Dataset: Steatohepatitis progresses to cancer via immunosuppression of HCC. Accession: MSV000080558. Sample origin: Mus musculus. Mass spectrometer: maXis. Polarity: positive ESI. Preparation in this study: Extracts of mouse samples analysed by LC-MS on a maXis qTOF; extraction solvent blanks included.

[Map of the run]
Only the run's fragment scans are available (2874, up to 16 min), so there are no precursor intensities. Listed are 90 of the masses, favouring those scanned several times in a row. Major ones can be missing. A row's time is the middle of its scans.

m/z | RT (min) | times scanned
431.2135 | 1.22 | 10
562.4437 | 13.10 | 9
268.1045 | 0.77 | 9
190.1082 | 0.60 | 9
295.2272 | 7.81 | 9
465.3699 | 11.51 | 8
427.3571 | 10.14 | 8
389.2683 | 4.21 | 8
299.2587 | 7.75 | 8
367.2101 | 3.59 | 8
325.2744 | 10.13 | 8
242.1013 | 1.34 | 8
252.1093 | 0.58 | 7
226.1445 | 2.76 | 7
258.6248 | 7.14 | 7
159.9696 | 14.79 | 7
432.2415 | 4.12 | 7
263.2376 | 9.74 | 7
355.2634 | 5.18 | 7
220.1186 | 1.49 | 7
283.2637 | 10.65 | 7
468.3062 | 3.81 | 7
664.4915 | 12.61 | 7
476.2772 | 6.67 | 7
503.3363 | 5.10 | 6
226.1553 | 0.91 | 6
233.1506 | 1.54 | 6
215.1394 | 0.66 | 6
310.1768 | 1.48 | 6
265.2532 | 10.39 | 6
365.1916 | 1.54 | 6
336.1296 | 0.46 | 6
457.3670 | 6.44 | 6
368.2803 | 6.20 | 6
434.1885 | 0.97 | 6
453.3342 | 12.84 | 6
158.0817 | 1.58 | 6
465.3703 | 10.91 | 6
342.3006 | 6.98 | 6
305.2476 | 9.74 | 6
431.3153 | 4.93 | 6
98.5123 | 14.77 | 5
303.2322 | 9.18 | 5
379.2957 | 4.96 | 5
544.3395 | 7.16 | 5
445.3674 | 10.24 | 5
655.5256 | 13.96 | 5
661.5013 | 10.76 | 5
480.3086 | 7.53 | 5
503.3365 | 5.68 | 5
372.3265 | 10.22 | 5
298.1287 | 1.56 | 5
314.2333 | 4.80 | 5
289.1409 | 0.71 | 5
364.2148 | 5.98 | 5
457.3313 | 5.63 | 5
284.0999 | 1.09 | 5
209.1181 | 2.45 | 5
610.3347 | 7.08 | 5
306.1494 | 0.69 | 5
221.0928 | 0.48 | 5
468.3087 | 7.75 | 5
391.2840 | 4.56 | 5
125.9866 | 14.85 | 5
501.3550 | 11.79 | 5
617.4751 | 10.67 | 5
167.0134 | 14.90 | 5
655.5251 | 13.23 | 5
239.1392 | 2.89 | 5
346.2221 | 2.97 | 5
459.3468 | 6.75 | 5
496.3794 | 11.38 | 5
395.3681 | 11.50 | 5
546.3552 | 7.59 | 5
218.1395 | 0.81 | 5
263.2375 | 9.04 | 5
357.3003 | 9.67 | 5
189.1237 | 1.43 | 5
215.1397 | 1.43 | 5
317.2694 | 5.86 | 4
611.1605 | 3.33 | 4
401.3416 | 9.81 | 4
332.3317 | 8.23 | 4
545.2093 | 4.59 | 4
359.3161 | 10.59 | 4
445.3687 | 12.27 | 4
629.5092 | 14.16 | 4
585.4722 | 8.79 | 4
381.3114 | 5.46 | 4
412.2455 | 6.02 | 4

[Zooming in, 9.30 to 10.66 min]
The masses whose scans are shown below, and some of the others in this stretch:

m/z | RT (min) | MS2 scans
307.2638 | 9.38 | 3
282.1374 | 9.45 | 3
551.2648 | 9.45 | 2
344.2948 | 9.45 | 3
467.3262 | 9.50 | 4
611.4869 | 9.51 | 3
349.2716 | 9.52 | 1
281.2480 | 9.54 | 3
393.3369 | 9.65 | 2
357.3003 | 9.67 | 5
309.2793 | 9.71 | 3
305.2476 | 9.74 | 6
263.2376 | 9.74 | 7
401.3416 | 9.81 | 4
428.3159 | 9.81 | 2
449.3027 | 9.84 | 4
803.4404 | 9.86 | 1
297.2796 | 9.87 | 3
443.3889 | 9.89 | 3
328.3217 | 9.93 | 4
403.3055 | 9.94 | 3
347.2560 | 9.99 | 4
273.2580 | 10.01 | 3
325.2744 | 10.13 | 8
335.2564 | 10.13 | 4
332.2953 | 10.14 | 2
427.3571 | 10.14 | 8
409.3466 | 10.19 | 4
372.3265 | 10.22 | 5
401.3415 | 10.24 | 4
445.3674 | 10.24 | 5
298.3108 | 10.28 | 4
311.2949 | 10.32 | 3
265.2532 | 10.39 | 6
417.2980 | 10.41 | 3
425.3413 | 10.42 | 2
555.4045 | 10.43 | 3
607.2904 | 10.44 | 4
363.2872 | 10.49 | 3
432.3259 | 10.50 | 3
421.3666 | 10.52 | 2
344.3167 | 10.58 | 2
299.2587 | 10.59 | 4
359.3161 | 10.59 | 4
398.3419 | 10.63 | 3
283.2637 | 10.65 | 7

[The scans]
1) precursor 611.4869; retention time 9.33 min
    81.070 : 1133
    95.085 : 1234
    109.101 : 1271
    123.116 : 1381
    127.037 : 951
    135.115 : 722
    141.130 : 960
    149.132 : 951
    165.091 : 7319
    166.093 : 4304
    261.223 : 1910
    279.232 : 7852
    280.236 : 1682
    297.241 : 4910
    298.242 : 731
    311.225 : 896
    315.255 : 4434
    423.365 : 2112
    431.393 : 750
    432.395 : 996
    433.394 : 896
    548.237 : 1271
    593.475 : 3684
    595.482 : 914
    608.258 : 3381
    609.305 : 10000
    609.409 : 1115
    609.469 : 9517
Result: Best ion formula, uncertain: C36H67O7+. A better scan would help confirm this.

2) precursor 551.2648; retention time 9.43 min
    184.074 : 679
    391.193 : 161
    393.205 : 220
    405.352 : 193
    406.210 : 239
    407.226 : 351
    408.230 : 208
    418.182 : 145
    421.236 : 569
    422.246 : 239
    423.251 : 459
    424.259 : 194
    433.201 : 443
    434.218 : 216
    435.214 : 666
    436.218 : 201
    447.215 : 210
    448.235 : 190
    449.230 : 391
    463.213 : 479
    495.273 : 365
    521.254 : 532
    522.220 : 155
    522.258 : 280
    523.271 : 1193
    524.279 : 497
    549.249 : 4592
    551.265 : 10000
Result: Losses from the precursor: CO to 523.271, CH2O to 521.254. Ranked ion formulas (unconfirmed): C25H44O11P+ 0.22.

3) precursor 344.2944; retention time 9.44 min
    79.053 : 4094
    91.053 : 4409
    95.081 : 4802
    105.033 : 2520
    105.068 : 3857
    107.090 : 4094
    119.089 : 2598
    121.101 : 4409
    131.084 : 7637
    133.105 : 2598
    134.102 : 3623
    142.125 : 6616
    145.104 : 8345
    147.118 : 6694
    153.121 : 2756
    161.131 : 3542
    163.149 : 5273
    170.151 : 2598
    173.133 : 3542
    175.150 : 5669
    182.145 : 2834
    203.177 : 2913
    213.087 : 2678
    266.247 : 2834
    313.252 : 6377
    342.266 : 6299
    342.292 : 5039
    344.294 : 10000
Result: Best ion formula, uncertain: C23H38NO+. A better scan would help confirm this. Some main peaks are unassigned, so the spectrum may be mixed.

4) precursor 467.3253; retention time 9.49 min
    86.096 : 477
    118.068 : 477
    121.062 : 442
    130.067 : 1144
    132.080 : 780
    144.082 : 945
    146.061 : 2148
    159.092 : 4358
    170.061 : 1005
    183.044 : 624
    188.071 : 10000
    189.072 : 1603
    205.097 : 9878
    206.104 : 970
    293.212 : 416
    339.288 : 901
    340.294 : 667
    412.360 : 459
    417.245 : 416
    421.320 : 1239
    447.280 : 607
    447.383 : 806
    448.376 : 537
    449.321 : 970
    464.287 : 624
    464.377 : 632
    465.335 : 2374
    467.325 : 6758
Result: Tentative: FA 18:2 amide of tryptophan (C29H42N2O3, [M+H]+). Class: N-acyl amide.
Annotated peaks:
  132.080 = C9H10N+
  144.082 = C10H10N+
  146.061 = C9H8NO+
  159.092 = C10H11N2+
  170.061 = C11H8NO+
  188.071 = C11H10NO2+
  205.097 = C11H13N2O2+
  421.320 = C28H41N2O+ (loss of CH2O2)
  467.325 = C29H43N2O3+ precursor

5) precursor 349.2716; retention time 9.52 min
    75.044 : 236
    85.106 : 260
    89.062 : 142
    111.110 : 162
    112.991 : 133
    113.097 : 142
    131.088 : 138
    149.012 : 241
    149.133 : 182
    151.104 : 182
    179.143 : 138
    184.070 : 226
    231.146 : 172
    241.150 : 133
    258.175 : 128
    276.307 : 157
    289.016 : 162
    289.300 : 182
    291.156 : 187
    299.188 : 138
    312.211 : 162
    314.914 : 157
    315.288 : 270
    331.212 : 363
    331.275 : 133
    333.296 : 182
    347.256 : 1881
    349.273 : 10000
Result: Best ion formula, uncertain: C22H37O3+. A better scan would help confirm this.

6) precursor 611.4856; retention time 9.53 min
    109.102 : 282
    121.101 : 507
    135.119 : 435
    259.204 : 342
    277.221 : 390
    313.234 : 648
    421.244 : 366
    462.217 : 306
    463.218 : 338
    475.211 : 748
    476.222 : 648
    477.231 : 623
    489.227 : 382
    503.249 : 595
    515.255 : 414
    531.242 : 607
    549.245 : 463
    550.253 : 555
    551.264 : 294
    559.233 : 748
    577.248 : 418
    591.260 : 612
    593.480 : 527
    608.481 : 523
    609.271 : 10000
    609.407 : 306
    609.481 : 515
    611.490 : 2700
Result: Best ion formula, uncertain: C36H67O7+. A better scan would help confirm this. Some main peaks are unassigned, so the spectrum may be mixed.

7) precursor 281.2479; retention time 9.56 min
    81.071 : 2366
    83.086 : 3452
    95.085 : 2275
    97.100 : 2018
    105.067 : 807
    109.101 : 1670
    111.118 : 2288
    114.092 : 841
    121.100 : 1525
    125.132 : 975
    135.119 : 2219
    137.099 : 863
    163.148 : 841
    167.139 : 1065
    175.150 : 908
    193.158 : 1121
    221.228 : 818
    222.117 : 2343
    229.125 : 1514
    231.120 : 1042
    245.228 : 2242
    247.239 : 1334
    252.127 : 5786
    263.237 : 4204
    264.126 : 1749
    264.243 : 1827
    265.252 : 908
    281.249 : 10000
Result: Ion formula C18H33O2+; adduct and structure open.

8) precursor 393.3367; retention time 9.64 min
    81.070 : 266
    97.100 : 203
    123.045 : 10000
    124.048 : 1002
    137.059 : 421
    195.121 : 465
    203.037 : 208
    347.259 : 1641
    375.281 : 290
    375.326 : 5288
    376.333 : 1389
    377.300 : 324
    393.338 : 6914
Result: C25H45O3+; most likely C25H44O3 as [M+H]+. No structure assigned. Estimated probability 0.91.
Annotated peaks:
  123.045 = C7H7O2+
  137.059 = C8H9O2+
  375.326 = C25H43O2+ (loss of H2O)
  376.333 = C25H44O2+•
  393.338 = C25H45O3+ precursor

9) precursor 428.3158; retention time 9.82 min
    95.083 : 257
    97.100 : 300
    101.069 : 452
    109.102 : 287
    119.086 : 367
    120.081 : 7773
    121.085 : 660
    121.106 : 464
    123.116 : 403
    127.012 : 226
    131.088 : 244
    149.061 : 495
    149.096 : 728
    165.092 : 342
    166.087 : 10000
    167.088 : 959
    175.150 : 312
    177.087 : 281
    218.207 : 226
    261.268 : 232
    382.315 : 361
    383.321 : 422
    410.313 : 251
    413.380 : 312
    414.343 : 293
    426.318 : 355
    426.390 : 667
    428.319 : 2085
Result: [M+H]+ of C27H41NO3. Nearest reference: FA 18:2 amide of phenylalanine; the fit is partial. Class: N-acyl amide.
Annotated peaks:
  109.102 = C8H13+
  119.086 = C9H11+
  120.081 = C8H10N+
  166.087 = C9H12NO2+
  175.150 = C13H19+
  428.319 = C27H42NO3+ precursor

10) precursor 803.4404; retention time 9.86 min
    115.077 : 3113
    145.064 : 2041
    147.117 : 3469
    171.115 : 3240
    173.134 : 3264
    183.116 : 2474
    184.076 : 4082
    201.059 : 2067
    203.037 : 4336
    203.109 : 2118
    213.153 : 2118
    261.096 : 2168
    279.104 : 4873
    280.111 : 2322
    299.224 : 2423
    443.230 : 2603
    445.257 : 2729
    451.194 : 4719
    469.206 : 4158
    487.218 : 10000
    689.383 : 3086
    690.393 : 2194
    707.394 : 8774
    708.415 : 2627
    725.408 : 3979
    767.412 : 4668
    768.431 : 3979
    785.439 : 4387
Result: Low-mass fragments fit 147.117 C11H15+.

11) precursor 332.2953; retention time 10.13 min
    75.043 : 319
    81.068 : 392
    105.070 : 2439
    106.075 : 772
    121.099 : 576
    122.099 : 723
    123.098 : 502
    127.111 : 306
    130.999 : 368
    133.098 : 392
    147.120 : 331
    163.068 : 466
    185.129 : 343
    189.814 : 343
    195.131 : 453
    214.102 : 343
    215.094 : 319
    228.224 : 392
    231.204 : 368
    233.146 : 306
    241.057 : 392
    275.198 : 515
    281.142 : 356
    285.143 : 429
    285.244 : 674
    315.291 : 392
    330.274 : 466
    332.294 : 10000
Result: Best ion formula, uncertain: C22H38NO+.

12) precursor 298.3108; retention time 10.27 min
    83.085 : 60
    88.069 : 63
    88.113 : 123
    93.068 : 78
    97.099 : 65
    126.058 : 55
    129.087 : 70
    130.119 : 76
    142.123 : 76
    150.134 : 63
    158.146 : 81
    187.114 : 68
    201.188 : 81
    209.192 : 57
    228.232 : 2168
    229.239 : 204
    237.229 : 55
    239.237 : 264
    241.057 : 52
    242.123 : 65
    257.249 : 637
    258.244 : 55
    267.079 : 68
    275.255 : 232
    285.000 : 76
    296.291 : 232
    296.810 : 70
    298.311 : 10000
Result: C19H40NO+; most likely C19H39NO as [M+H]+. No structure assigned. Estimated probability 0.94. Likely class: Fatty Acyls.
Annotated peaks:
  88.113 = C5H14N+
  228.232 = C14H30NO+ (loss of C5H10)
  239.237 = C16H31O+ (loss of C3H9N)
  298.311 = C19H40NO+ precursor

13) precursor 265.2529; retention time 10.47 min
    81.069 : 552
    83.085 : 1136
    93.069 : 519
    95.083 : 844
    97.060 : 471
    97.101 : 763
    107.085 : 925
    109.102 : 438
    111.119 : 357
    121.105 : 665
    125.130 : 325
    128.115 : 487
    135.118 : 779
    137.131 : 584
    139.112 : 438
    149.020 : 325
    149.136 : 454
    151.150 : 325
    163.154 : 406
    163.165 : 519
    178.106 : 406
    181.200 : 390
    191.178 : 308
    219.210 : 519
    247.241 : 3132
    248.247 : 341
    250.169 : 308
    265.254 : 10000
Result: Ion formula C18H33O+; adduct and structure open. Estimated probability 1.00.
Annotated peaks:
  83.085 = C6H11+ (loss of C12H22O)
  97.101 = C7H13+ (loss of C11H20O)
  107.085 = C8H11+ (loss of C10H22O)
  109.102 = C8H13+ (loss of C10H20O)
  135.118 = C10H15+ (loss of C8H18O)
  139.112 = C9H15O+ (loss of C9H18)
  151.150 = C11H19+ (loss of C7H14O)
  219.210 = C16H27+ (loss of C2H6O)
  247.241 = C18H31+ (loss of H2O)
  265.254 = C18H33O+ precursor

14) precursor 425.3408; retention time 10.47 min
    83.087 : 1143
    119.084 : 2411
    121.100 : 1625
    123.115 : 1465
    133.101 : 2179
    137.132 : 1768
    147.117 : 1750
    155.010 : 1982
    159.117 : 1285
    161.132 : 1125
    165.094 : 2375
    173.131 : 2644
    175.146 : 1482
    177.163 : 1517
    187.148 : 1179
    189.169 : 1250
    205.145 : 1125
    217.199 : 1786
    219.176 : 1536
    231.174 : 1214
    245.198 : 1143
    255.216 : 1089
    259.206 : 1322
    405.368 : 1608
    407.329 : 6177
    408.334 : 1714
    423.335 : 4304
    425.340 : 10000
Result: Ion formula C29H45O2+; adduct and structure open.

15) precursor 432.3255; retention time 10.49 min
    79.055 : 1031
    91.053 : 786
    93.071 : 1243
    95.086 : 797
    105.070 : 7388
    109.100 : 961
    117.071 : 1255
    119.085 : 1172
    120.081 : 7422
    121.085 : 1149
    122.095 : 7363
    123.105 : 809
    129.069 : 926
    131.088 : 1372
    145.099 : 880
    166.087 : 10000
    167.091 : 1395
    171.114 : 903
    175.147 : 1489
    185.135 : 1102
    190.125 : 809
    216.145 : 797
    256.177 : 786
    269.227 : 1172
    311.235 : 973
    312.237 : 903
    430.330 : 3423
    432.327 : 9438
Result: Best ion formula, uncertain: C30H42NO+.

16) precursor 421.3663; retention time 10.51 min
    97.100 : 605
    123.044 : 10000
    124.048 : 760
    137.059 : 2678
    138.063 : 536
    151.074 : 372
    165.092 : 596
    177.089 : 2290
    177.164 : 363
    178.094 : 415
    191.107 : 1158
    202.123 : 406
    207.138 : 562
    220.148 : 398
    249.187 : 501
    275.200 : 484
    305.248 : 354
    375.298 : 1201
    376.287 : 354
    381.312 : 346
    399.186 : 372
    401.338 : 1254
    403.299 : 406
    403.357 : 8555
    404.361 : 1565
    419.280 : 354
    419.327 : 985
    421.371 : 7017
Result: C27H49O3+; most likely C27H48O3 as [M+H]+. No structure assigned. Estimated probability 0.93.
Annotated peaks:
  123.044 = C7H7O2+
  137.059 = C8H9O2+
  165.092 = C10H13O2+
  191.107 = C12H15O2+
  207.138 = C13H19O2+
  249.187 = C16H25O2+ (loss of C11H24O)
  403.357 = C27H47O2+ (loss of H2O)
  421.371 = C27H49O3+ precursor

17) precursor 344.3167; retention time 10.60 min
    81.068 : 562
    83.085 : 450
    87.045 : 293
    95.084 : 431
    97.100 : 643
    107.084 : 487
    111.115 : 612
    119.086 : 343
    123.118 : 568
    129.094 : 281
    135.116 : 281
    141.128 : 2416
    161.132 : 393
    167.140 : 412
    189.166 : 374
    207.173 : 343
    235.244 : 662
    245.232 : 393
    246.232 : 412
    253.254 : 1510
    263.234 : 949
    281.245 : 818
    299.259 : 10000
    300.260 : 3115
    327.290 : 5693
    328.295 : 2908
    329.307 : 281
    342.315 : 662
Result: C20H42NO3+; most likely C20H38O3 as [M+NH4]+. No structure assigned. Estimated probability 0.96. Likely class: Fatty Acyls.
Structure candidates for C20H38O3 [M+NH4]+, most likely first:
  ethyl 10-oxooctadecanoate, CCCCCCCCC(=O)CCCCCCCCC(=O)OCC (15%)
  something else (85%)
Annotated peaks:
  83.085 = C6H11+
  123.118 = C9H15+
  141.128 = C9H17O+
  235.244 = C17H31+
  253.254 = C17H33O+ (loss of C3H9NO2)
  299.259 = C18H35O3+ (loss of C2H7N)
  327.290 = C20H39O3+ (loss of NH3)

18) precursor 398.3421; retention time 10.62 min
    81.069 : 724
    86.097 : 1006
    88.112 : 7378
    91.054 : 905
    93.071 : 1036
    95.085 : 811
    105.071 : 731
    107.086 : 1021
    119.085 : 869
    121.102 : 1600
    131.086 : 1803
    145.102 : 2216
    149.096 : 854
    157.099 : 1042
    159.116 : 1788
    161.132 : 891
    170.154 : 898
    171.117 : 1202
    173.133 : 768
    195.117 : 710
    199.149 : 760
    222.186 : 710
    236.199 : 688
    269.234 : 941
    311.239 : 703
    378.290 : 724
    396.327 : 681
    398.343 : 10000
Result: C27H43NO, [M+H]+: *NCCCCC with * = one 22:6 acyl chain or an isomer (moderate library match).
Annotated peaks:
  88.112 = C5H14N+
  91.054 = C7H7+
  93.071 = C7H9+
  95.085 = C7H11+
  105.071 = C8H9+
  107.086 = C8H11+
  119.085 = C9H11+
  121.102 = C9H13+
  131.086 = C10H11+
  145.102 = C11H13+
  149.096 = C10H13O+
  159.116 = C12H15+
  170.154 = C10H20NO+
  171.117 = C13H15+
  173.133 = C13H17+
  199.149 = C15H19+ (loss of C12H25NO)
  398.343 = C27H44NO+ precursor

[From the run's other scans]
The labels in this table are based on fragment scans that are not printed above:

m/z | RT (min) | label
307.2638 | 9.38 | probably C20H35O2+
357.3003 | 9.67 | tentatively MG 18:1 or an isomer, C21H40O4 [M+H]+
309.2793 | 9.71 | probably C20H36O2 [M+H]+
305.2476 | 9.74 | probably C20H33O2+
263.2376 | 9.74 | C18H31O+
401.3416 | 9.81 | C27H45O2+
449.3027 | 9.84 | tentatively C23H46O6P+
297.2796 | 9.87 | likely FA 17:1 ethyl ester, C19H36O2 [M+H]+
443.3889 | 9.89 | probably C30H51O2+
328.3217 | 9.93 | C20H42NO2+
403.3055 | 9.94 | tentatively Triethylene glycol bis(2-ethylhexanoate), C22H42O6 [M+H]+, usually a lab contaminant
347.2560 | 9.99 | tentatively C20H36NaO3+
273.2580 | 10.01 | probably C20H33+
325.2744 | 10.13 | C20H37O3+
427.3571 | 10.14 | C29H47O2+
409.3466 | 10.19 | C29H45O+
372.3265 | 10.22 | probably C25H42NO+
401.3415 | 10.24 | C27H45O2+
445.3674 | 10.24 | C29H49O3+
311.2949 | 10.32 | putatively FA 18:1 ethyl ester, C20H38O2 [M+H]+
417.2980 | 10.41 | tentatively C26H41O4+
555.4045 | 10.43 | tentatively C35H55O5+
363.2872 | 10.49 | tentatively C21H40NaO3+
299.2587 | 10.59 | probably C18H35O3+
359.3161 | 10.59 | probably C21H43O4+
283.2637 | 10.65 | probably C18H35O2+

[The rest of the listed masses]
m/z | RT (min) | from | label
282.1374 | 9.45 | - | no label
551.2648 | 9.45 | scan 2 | no label
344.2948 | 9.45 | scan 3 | tentatively C23H38NO+ (the spectrum may be mixed)
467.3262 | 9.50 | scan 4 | tentatively FA 18:2 amide of tryptophan or an isomer, C29H42N2O3 [M+H]+
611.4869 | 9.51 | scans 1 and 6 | tentatively C36H67O7+
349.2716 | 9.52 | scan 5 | tentatively C22H37O3+
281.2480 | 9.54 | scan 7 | probably C18H33O2+
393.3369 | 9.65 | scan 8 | probably C25H44O3 [M+H]+
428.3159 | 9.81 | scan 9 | tentatively FA 18:2 amide of phenylalanine or an isomer, C27H41NO3 [M+H]+
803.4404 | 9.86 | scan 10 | no label
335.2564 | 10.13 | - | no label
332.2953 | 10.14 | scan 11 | tentatively C22H38NO+
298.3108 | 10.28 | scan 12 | probably C19H39NO [M+H]+
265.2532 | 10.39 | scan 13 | C18H33O+
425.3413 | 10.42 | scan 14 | probably C29H45O2+
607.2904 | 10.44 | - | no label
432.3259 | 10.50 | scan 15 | tentatively C30H42NO+
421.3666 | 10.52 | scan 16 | probably C27H48O3 [M+H]+
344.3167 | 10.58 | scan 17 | probably C20H38O3 [M+NH4]+
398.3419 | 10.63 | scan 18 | probably C27H43NO [M+H]+